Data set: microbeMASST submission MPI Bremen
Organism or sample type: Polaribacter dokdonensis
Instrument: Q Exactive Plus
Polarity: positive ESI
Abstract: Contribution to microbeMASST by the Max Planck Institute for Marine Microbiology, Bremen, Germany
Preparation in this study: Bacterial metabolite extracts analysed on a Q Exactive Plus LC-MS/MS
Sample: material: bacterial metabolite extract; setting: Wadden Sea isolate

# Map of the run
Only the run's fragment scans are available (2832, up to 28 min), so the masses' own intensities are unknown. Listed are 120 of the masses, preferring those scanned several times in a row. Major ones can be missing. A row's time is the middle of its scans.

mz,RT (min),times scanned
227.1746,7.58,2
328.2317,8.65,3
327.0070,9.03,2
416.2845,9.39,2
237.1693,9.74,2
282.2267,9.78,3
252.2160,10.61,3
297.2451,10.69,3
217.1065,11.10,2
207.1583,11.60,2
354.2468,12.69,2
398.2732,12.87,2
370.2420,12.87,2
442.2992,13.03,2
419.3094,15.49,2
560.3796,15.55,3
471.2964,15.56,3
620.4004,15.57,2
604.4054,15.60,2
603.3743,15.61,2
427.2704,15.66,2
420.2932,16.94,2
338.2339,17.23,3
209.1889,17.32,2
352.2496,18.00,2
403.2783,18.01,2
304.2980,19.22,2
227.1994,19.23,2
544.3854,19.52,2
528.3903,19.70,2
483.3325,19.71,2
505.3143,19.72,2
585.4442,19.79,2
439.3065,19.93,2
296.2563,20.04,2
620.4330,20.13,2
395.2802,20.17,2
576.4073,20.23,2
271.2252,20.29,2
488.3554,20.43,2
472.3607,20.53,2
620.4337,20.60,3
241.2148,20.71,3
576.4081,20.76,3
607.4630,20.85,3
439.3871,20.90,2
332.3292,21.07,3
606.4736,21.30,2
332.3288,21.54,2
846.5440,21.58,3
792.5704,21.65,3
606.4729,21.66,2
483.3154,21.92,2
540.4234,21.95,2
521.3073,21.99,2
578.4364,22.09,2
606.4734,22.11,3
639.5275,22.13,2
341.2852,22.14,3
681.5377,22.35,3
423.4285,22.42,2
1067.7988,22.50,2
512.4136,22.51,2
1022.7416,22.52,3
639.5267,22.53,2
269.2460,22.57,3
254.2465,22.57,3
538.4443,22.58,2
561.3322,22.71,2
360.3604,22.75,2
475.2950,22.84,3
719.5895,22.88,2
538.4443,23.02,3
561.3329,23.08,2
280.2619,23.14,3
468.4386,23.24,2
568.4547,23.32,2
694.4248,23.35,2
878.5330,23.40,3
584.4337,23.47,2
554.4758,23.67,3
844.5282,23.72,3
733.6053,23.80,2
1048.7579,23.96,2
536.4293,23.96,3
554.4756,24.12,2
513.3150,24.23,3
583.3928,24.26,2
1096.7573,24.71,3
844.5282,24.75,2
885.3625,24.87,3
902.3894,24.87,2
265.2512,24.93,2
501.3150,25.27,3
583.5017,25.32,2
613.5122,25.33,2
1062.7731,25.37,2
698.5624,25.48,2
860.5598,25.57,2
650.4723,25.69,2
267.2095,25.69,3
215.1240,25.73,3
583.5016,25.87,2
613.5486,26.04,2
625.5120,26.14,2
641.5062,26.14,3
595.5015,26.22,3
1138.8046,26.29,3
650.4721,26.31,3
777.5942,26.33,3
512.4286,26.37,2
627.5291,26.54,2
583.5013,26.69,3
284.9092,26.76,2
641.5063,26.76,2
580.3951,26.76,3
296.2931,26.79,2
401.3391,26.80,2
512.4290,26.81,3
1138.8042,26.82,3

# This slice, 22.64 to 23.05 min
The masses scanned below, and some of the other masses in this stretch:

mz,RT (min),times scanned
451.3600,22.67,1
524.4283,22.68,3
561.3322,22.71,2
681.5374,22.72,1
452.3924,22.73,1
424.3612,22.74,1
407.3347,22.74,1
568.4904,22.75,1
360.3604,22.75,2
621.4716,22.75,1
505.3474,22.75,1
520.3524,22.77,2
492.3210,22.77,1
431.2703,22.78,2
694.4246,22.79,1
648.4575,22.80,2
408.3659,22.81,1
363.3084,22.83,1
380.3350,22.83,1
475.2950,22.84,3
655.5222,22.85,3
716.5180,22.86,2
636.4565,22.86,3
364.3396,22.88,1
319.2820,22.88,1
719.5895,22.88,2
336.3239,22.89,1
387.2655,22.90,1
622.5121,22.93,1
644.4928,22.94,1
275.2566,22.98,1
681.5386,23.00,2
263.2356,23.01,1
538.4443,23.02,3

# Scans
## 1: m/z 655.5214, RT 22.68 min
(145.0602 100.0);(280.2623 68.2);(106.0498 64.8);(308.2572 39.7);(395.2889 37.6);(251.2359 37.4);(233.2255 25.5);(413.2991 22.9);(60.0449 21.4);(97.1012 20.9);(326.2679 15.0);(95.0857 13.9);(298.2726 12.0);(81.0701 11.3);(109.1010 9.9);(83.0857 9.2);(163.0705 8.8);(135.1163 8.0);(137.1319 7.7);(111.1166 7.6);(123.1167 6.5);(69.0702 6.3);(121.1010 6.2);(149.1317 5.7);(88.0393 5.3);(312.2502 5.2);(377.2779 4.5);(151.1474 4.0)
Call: Ion C37H71N2O7+, likely [M+H]+ of C37H70N2O7; structure open. Estimated probability 1.00.
Peak assignments: 413.2991: C22H41N2O5+; 395.2889: C22H39N2O4+; 326.2679: C19H36NO3+; 308.2572: C19H34NO2+; 298.2726: C18H36NO2+; 280.2623: C18H34NO+; 251.2359: C17H31O+; 233.2255: C17H29+; 163.0705: C5H11N2O4+; 149.1317: C11H17+; 145.0602: C5H9N2O3+; 137.1319: C10H17+; 135.1163: C10H15+; 123.1167: C9H15+; 121.1010: C9H13+; 111.1166: C8H15+; 109.1010: C8H13+; 106.0498: C3H8NO3+; 97.1012: C7H13+; 95.0857: C7H11+; 88.0393: C3H6NO2+; 83.0857: C6H11+; 81.0701: C6H9+; 69.0702: C5H9+; 60.0449: C2H6NO+

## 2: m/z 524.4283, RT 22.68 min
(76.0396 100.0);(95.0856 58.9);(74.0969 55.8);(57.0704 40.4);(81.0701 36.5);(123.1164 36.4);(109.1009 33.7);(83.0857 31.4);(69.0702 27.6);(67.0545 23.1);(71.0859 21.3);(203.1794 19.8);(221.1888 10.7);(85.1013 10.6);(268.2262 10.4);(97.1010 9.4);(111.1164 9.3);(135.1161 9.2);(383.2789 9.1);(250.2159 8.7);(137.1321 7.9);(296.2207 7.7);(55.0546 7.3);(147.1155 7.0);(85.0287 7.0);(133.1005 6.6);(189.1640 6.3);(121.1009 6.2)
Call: Ion formula C31H58NO5+; adduct and structure open. Estimated probability 0.99. Likely class: Carboxylic acids and derivatives.
Peak assignments: 383.2789: C22H39O5+ loss of C9H19N; 296.2207: C17H30NO3+; 268.2262: C16H30NO2+; 250.2159: C16H28NO+; 221.1888: C15H25O+; 203.1794: C15H23+; 189.1640: C14H21+; 137.1321: C10H17+; 135.1161: C10H15+; 133.1005: C10H13+; 123.1164: C9H15+; 121.1009: C9H13+; 111.1164: C8H15+; 109.1009: C8H13+; 97.1010: C7H13+; 95.0856: C7H11+; 85.1013: C6H13+; 85.0287: C4H5O2+; 83.0857: C6H11+; 81.0701: C6H9+; 76.0396: C2H6NO2+; 74.0969: C4H12N+; 71.0859: C5H11+; 69.0702: C5H9+; 67.0545: C5H7+; 57.0704: C4H9+; 55.0546: C4H7+

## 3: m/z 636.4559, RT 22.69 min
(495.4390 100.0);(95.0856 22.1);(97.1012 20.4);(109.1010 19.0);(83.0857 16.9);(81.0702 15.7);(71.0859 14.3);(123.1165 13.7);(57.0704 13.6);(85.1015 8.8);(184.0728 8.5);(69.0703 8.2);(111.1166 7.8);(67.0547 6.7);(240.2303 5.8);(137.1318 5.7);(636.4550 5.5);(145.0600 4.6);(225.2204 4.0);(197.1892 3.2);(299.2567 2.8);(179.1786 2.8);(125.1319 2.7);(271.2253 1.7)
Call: Ion formula C33H67NO8P+; adduct and structure open. Estimated probability 1.00.
Peak assignments: 636.4550: C33H67NO8P+ precursor; 495.4390: C31H59O4+ loss of C2H8NO4P; 184.0728: C5H15NO4P+; 137.1318: C10H17+; 123.1165: C9H15+; 111.1166: C8H15+; 109.1010: C8H13+; 97.1012: C7H13+; 95.0856: C7H11+; 85.1015: C6H13+; 83.0857: C6H11+; 81.0702: C6H9+; 71.0859: C5H11+; 69.0703: C5H9+; 67.0547: C5H7+; 57.0704: C4H9+

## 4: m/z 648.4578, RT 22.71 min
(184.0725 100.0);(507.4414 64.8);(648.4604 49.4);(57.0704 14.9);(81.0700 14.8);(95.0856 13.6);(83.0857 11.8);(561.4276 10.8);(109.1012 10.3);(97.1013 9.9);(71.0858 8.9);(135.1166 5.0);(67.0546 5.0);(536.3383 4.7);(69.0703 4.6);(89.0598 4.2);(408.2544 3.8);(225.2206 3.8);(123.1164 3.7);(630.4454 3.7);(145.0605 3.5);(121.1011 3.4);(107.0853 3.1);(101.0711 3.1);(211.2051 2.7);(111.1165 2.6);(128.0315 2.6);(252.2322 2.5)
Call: Ion formula C34H67NO8P+; adduct and structure open. Estimated probability 1.00. Likely class: Glycerophospholipids.
Peak assignments: 648.4604: C34H67NO8P+ precursor; 561.4276: C31H62O6P+ loss of C3H5NO2; 507.4414: C32H59O4+ loss of C2H8NO4P; 184.0725: C5H15NO4P+; 135.1166: C10H15+; 109.1012: C8H13+; 97.1013: C7H13+; 95.0856: C7H11+; 83.0857: C6H11+; 81.0700: C6H9+; 71.0858: C5H11+; 69.0703: C5H9+; 67.0546: C5H7+; 57.0704: C4H9+

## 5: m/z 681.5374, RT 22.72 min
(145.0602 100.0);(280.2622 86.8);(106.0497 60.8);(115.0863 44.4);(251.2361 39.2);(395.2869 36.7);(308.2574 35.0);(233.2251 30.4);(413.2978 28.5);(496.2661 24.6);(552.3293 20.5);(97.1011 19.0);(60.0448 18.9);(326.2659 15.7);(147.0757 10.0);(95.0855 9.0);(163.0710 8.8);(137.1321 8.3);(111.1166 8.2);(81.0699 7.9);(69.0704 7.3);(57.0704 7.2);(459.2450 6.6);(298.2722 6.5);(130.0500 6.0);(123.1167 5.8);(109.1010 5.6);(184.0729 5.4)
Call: Ion C39H73N2O7+, likely [M+H]+ of C39H72N2O7; structure open. Estimated probability 0.99. Likely class: Carboxylic acids and derivatives.
Peak assignments: 308.2574: C19H34NO2+; 280.2622: C18H34NO+; 251.2361: C17H31O+; 163.0710: C5H11N2O4+; 147.0757: C5H11N2O3+; 145.0602: C5H9N2O3+; 137.1321: C10H17+; 130.0500: C5H8NO3+; 123.1167: C9H15+; 115.0863: C5H11N2O+; 111.1166: C8H15+; 109.1010: C8H13+; 106.0497: C3H8NO3+; 97.1011: C7H13+; 95.0855: C7H11+; 81.0699: C6H9+; 69.0704: C5H9+; 60.0448: C2H6NO+; 57.0704: C4H9+
Candidates for C39H72N2O7 [M+H]+, with the chance of each: CCCCCCCC=CCCCCCCCC(=O)OC(CCCCCCCC)CCCCCCCC(=O)NCC(=O)NC(CO)C(=O)O 0.44; not listed 0.56

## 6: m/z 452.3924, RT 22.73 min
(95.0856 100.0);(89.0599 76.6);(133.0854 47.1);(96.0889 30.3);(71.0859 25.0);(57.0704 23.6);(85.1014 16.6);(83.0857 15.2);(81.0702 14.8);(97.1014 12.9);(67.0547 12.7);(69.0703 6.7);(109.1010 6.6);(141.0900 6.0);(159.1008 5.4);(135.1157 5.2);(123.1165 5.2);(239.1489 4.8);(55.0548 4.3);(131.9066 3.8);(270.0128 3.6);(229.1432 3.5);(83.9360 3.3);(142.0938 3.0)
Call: Ion C24H54NO6+, likely [M+NH4]+ of C24H50O6; structure open. This scan alone may not settle the call. Estimated probability 0.92.
Peak assignments: 239.1489: C10H23O6+; 159.1008: C8H15O3+; 141.0900: C8H13O2+; 135.1157: C10H15+; 123.1165: C9H15+; 109.1010: C8H13+; 97.1014: C7H13+; 95.0856: C7H11+; 85.1014: C6H13+; 83.0857: C6H11+; 81.0702: C6H9+; 71.0859: C5H11+; 69.0703: C5H9+; 67.0547: C5H7+; 57.0704: C4H9+; 55.0548: C4H7+
Candidates for C24H50O6 [M+NH4]+, with the chance of each: CCCCCCCCCCCCCCOCCOCCOCCOCCOCCO 0.49; not listed 0.51

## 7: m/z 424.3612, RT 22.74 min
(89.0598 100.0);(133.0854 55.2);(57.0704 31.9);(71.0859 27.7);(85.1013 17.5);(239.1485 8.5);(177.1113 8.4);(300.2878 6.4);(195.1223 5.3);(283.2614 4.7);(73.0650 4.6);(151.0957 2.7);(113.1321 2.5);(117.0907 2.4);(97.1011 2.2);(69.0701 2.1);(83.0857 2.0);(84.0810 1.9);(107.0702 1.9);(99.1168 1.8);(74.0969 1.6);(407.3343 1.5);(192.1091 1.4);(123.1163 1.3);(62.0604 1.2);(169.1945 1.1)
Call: Tentatively Laureth-5, CCCCCCCCCCCCOCCOCCOCCOCCOCCO or a related isomer (C22H46O6, [M+NH4]+). Estimated probability 0.69.
Peak assignments: 239.1485: C10H23O6+ loss of C12H27N; 195.1223: C8H19O5+; 85.1013: C6H13+; 73.0650: C4H9O+; 71.0859: C5H11+; 57.0704: C4H9+

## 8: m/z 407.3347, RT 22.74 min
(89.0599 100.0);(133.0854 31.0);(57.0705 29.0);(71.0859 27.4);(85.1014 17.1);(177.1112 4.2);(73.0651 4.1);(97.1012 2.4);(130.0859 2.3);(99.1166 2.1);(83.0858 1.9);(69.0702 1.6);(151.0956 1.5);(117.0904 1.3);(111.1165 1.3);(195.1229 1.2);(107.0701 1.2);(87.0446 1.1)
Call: Appears at about the same time as scan 7, and the two masses fit one molecule, C22H46O6, as [M+NH4]+ there and [M+H]+ here. Level 2: Laureth-5 | C22H46O6 | [M+H]+ | CCCCCCCCCCCCOCCOCCOCCOCCOCCO Branching and double-bond position are not determined by this spectrum.
Peak assignments: 195.1229: C8H19O5+; 151.0956: C6H15O4+; 117.0904: C6H13O2+; 111.1165: C8H15+; 99.1166: C7H15+; 97.1012: C7H13+; 87.0446: C4H7O2+; 85.1014: C6H13+; 83.0858: C6H11+; 73.0651: C4H9O+; 71.0859: C5H11+; 69.0702: C5H9+; 57.0705: C4H9+

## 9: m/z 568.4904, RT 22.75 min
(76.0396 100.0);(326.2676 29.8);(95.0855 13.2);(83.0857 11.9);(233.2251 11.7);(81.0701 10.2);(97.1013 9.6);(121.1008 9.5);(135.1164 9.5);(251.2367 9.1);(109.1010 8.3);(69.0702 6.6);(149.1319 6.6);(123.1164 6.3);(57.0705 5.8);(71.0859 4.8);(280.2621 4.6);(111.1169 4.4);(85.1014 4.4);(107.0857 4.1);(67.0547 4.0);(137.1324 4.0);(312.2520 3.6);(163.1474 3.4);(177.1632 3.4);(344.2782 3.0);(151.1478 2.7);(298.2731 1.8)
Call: Ion formula C34H66NO5+; adduct and structure open. Estimated probability 1.00.
Peak assignments: 326.2676: C19H36NO3+; 280.2621: C18H34NO+; 251.2367: C17H31O+; 233.2251: C17H29+; 149.1319: C11H17+; 137.1324: C10H17+; 135.1164: C10H15+; 123.1164: C9H15+; 121.1008: C9H13+; 111.1169: C8H15+; 109.1010: C8H13+; 107.0857: C8H11+; 97.1013: C7H13+; 95.0855: C7H11+; 85.1014: C6H13+; 83.0857: C6H11+; 81.0701: C6H9+; 76.0396: C2H6NO2+; 71.0859: C5H11+; 69.0702: C5H9+; 67.0547: C5H7+; 57.0705: C4H9+

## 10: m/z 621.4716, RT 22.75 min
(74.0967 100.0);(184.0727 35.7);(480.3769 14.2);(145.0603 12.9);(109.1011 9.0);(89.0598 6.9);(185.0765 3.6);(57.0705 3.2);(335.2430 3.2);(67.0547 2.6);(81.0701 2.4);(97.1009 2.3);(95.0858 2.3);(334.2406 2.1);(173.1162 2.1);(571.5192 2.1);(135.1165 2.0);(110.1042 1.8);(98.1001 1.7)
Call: Small ions: 145.0603 C5H9N2O3+, 109.1011 C8H13+, 89.0598 C4H9O2+, 74.0967 C4H12N+.

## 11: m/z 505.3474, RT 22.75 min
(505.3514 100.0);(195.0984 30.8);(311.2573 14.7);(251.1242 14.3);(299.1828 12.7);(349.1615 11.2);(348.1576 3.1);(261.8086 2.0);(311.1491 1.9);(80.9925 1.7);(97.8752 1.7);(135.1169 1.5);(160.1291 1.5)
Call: Ion C28H50NaO6+, likely [M+Na]+ of C28H50O6; structure open. Estimated probability 0.80. Likely class: Glycerolipids.
Peak assignments: 505.3514: C28H50NaO6+ precursor; 349.1615: C17H26NaO6+ loss of C11H24; 311.2573: C19H35O3+ loss of C9H15NaO3; 299.1828: C14H28NaO5+; 251.1242: C12H20NaO4+; 195.0984: C9H16NaO3+; 135.1169: C10H15+

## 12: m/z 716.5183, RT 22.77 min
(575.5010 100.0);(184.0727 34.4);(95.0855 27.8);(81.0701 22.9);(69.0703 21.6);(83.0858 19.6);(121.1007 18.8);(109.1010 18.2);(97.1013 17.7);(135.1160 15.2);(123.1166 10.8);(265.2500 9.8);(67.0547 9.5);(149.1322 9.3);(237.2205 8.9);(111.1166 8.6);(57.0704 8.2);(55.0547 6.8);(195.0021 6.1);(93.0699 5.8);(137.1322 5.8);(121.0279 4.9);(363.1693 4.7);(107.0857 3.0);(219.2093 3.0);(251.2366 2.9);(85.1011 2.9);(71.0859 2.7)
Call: Ion formula C39H75NO8P+; adduct and structure open. Estimated probability 1.00. Likely class: Glycerophospholipids.
Peak assignments: 575.5010: C37H67O4+ loss of C2H8NO4P; 237.2205: C16H29O+; 184.0727: C5H15NO4P+; 149.1322: C11H17+; 137.1322: C10H17+; 135.1160: C10H15+; 123.1166: C9H15+; 121.1007: C9H13+; 121.0279: C7H5O2+; 111.1166: C8H15+; 109.1010: C8H13+; 97.1013: C7H13+; 95.0855: C7H11+; 93.0699: C7H9+; 83.0858: C6H11+; 81.0701: C6H9+; 69.0703: C5H9+; 67.0547: C5H7+; 57.0704: C4H9+; 55.0547: C4H7+

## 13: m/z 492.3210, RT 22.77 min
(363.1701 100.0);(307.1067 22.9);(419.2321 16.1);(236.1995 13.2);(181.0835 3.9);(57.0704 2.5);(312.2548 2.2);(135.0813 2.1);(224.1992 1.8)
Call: Ion formula C28H47NO4P+; adduct and structure open. This ion alone may not settle the call.

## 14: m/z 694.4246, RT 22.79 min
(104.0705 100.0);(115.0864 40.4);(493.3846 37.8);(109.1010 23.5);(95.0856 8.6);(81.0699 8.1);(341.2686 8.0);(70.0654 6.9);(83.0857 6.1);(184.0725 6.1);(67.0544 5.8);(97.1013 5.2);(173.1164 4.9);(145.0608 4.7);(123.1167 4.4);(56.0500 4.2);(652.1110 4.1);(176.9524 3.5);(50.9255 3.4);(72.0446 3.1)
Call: Small ions: 115.0864 C5H11N2O+, 109.1010 C8H13+, 104.0705 C4H10NO2+, 97.1013 C7H13+, 95.0856 C7H11+, 83.0857 C6H11+, 81.0699 C6H9+, 70.0654 C4H8N+, 67.0544 C5H7+.

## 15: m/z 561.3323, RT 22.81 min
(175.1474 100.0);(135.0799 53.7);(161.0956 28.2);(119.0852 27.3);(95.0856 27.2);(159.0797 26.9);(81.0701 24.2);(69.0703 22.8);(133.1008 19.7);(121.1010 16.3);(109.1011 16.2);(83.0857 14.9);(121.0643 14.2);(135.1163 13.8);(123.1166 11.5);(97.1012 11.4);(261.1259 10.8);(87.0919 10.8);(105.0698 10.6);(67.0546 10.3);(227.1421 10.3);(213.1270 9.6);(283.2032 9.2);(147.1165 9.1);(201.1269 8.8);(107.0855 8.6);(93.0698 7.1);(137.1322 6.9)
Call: Tentative formulas, best first: C31H49N2O5S+ 0.76. Assuming C31H49N2O5S+: fragment formulas: 261.1259 C11H21N2O3S+, 227.1421 C16H19O+, 213.1270 C15H17O+, 201.1269 C14H17O+, 175.1474 C13H19+, 161.0956 C11H13O+, 159.0797 C11H11O+, 147.1165 C11H15+, 137.1322 C10H17+, 135.1163 C10H15+, 135.0799 C9H11O+, 133.1008 C10H13+, 123.1166 C9H15+, 121.1010 C9H13+, 121.0643 C8H9O+, 119.0852 C9H11+, 109.1011 C8H13+, 107.0855 C8H11+, 105.0698 C8H9+, 97.1012 C7H13+, 95.0856 C7H11+, 93.0698 C7H9+, 87.0919 C4H11N2+, 83.0857 C6H11+, 81.0701 C6H9+, 69.0703 C5H9+, 67.0546 C5H7+.

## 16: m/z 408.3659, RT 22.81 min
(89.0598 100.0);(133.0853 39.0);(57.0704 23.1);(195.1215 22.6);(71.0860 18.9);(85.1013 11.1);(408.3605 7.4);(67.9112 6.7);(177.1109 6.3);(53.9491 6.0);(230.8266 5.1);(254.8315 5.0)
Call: Tentatively 2-[2-[2-(2-tetradecoxyethoxy)ethoxy]ethoxy]ethanol, CCCCCCCCCCCCCCOCCOCCOCCOCCO or a related isomer (C22H46O5, [M+NH4]+). Estimated probability 0.51. Likely class: Organooxygen compounds.
Peak assignments: 195.1215: C8H19O5+; 85.1013: C6H13+; 71.0860: C5H11+; 57.0704: C4H9+
Candidates for C22H46O5 [M+NH4]+, with the chance of each: 2-[2-[2-(2-tetradecoxyethoxy)ethoxy]ethoxy]ethanol, CCCCCCCCCCCCCCOCCOCCOCCOCCO 0.37; not listed 0.63

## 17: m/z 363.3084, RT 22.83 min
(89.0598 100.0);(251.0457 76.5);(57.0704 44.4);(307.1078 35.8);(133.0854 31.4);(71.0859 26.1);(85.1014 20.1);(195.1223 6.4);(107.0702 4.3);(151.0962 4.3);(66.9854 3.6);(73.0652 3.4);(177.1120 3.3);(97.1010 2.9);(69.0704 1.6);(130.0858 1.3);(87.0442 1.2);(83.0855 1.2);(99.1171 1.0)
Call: [M+H]+ of C20H42O5; probably 3,6,9,12-Tetraoxatetracosan-1-ol, CCCCCCCCCCCCOCCOCCOCCOCCO or a near isomer. Estimated probability 0.86.
Peak assignments: 195.1223: C8H19O5+ loss of C12H24; 151.0962: C6H15O4+; 107.0702: C4H11O3+; 85.1014: C6H13+; 71.0859: C5H11+; 57.0704: C4H9+

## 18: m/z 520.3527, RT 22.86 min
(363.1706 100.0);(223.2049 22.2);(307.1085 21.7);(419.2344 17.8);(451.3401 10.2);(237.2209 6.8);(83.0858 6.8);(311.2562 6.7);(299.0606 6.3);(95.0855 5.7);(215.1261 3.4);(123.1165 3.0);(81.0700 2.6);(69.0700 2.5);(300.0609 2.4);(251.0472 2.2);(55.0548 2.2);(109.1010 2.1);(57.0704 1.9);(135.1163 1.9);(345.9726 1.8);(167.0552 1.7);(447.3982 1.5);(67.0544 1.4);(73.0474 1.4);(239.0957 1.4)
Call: Tentatively bis(2,4-ditert-butylphenyl) ethyl phosphate, CCOP(=O)(Oc1ccc(C(C)(C)C)cc1C(C)(C)C)Oc1ccc(C(C)(C)C)cc1C(C)(C)C (C30H47O4P, [M+NH4]+). This scan alone may not settle the call. Estimated probability 0.56.
Peak assignments: 419.2344: C24H36O4P+ loss of C6H15N; 363.1706: C20H28O4P+ loss of C10H23N; 307.1085: C16H20O4P+; 237.2209: C16H29O+; 223.2049: C15H27O+; 95.0855: C7H11+; 83.0858: C6H11+
Candidates for C30H47O4P [M+NH4]+, with the chance of each: bis(2,4-ditert-butylphenyl) ethyl phosphate, CCOP(=O)(Oc1ccc(C(C)(C)C)cc1C(C)(C)C)Oc1ccc(C(C)(C)C)cc1C(C)(C)C 0.56; not listed 0.44

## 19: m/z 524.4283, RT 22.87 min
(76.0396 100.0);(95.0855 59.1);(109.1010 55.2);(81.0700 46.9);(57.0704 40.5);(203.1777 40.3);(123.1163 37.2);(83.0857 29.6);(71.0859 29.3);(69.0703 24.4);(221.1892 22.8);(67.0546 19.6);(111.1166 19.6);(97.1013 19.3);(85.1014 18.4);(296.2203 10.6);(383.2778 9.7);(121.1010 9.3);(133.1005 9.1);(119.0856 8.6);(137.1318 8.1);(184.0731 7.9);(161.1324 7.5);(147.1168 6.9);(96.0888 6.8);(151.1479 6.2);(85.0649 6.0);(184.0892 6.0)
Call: Ion C31H58NO5+, likely [M+H]+ of C31H57NO5; structure open. Estimated probability 0.93.
Peak assignments: 383.2778: C22H39O5+ loss of C9H19N; 221.1892: C15H25O+; 161.1324: C12H17+; 151.1479: C11H19+; 147.1168: C11H15+; 137.1318: C10H17+; 133.1005: C10H13+; 123.1163: C9H15+; 121.1010: C9H13+; 119.0856: C9H11+; 111.1166: C8H15+; 109.1010: C8H13+; 97.1013: C7H13+; 95.0855: C7H11+; 85.1014: C6H13+; 85.0649: C5H9O+; 83.0857: C6H11+; 81.0700: C6H9+; 76.0396: C2H6NO2+; 71.0859: C5H11+; 69.0703: C5H9+; 67.0546: C5H7+; 57.0704: C4H9+
Candidates for C31H57NO5 [M+H]+, with the chance of each: CCCCC=CCCCCCCCC(=O)OC(CCCCCCC)CCCCCCC(=O)NCC(=O)O 0.22; CCCCCC=CCCCCCCCC(=O)OC(CCCCCC)CCCCCCC(=O)NCC(=O)O 0.09; 2-[8-[(Z)-tridec-9-enoyl]oxyhexadecanoylamino]acetic acid, CCCC=CCCCCCCCC(=O)OC(CCCCCCCC)CCCCCCC(=O)NCC(=O)O 0.04; not listed 0.65

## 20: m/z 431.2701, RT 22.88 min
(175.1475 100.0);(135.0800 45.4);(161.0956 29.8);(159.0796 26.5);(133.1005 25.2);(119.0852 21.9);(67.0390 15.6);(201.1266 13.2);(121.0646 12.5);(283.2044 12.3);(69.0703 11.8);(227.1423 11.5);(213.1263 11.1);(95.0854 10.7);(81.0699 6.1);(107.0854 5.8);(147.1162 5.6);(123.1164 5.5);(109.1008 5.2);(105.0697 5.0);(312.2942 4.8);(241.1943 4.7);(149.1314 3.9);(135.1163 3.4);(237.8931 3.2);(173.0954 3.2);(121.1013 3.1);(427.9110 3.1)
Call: Small ions: 147.1162 C11H15+, 135.0800 C9H11O+, 133.1005 C10H13+, 123.1164 C9H15+, 121.0646 C8H9O+, 119.0852 C9H11+, 109.1008 C8H13+, 107.0854 C8H11+, 105.0697 C8H9+, 95.0854 C7H11+, 81.0699 C6H9+, 69.0703 C5H9+.

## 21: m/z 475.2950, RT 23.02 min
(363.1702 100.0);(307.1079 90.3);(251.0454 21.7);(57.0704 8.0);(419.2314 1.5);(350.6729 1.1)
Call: Tentatively bis(2,4-ditert-butylphenyl) hydrogen phosphate, CC(C)(C)c1ccc(OP(=O)(O)Oc2ccc(C(C)(C)C)cc2C(C)(C)C)c(C(C)(C)C)c1 (C28H43O4P, [M+H]+). Estimated probability 0.59. Likely class: Organic phosphoric acids and derivatives.
Peak assignments: 363.1702: C20H28O4P+ loss of C8H16; 307.1079: C16H20O4P+ loss of C12H24; 57.0704: C4H9+
Candidates for C28H43O4P [M+H]+, with the chance of each: bis(2,4-ditert-butylphenyl) hydrogen phosphate, CC(C)(C)c1ccc(OP(=O)(O)Oc2ccc(C(C)(C)C)cc2C(C)(C)C)c(C(C)(C)C)c1 0.59; not listed 0.41

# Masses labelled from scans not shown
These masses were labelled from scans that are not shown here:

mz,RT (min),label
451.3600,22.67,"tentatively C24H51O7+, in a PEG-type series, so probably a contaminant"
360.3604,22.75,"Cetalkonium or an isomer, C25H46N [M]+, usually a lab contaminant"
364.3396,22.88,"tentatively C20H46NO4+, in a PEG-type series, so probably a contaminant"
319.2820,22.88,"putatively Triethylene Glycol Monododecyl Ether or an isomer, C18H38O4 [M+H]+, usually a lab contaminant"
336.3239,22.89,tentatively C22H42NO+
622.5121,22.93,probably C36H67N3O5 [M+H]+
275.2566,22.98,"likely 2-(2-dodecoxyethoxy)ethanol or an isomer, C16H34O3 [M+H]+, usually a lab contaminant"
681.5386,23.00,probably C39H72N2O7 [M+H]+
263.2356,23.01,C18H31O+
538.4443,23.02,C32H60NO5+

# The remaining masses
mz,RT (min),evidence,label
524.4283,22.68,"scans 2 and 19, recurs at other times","probably C31H57NO5 [M+H]+ (perhaps background, or a peak's tail)"
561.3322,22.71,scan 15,unknown
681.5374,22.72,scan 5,probably C39H72N2O7 [M+H]+
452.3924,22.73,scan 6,"probably C24H50O6 [M+NH4]+, in a PEG-type series, so probably a contaminant"
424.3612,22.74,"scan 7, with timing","probably [M+NH4]+ of the molecule that gives 407.3347 (putatively Laureth-5 or an isomer), usually a lab contaminant"
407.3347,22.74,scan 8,"putatively Laureth-5 or an isomer, C22H46O6 [M+H]+, usually a lab contaminant"
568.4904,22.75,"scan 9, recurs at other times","C34H66NO5+ (perhaps background, or a peak's tail)"
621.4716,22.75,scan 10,unknown
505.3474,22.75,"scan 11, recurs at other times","probably C28H50O6 [M+Na]+ (perhaps background, or a peak's tail)"
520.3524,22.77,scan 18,"tentatively bis(2,4-ditert-butylphenyl) ethyl phosphate, C30H47O4P [M+NH4]+, usually a lab contaminant"
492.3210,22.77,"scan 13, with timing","probably [M+NH4]+ of the molecule that gives 475.2950 (C28H43O4P), usually a lab contaminant"
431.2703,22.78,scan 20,unknown
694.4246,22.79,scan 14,unknown
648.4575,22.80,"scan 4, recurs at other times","C34H67NO8P+ (perhaps background, or a peak's tail)"
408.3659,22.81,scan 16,"tentatively 2-[2-[2-(2-tetradecoxyethoxy)ethoxy]ethoxy]ethanol or an isomer, C22H46O5 [M+NH4]+, usually a lab contaminant"
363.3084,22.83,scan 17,"likely 3,6,9,12-Tetraoxatetracosan-1-ol or an isomer, C20H42O5 [M+H]+, usually a lab contaminant"
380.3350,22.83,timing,"probably [M+NH4]+ of the molecule that gives 363.3084 (likely 3,6,9,12-Tetraoxatetracosan-1-ol or an isomer), usually a lab contaminant"
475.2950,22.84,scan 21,"tentatively bis(2,4-ditert-butylphenyl) hydrogen phosphate, C28H43O4P [M+H]+, usually a lab contaminant"
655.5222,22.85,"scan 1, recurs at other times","probably C37H70N2O7 [M+H]+ (perhaps background, or a peak's tail)"
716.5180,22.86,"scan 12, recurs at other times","C39H75NO8P+ (perhaps background, or a peak's tail)"
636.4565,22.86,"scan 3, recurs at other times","C33H67NO8P+ (perhaps background, or a peak's tail)"
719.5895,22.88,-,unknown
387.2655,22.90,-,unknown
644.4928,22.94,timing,probably [M+Na]+ of the molecule that gives 622.5121 (C36H67N3O5)

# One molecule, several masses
- At 22.74 min, 2 masses probably come from one molecule, putatively Laureth-5 or an isomer (C22H46O6), usually a lab contaminant: 407.3347 [M+H]+ and 424.3612 [M+NH4]+.
- At 22.83 min, 2 masses probably come from one molecule, likely 3,6,9,12-Tetraoxatetracosan-1-ol or an isomer (C20H42O5), usually a lab contaminant: 363.3084 [M+H]+ and 380.3350 [M+NH4]+.
- At 22.84 min, 2 masses probably come from one molecule, tentatively bis(2,4-ditert-butylphenyl) hydrogen phosphate (C28H43O4P), usually a lab contaminant: 475.2950 [M+H]+ and 492.3210 [M+NH4]+.
- At 22.93 min, 2 masses probably come from one molecule, C36H67N3O5: 622.5121 [M+H]+ and 644.4928 [M+Na]+.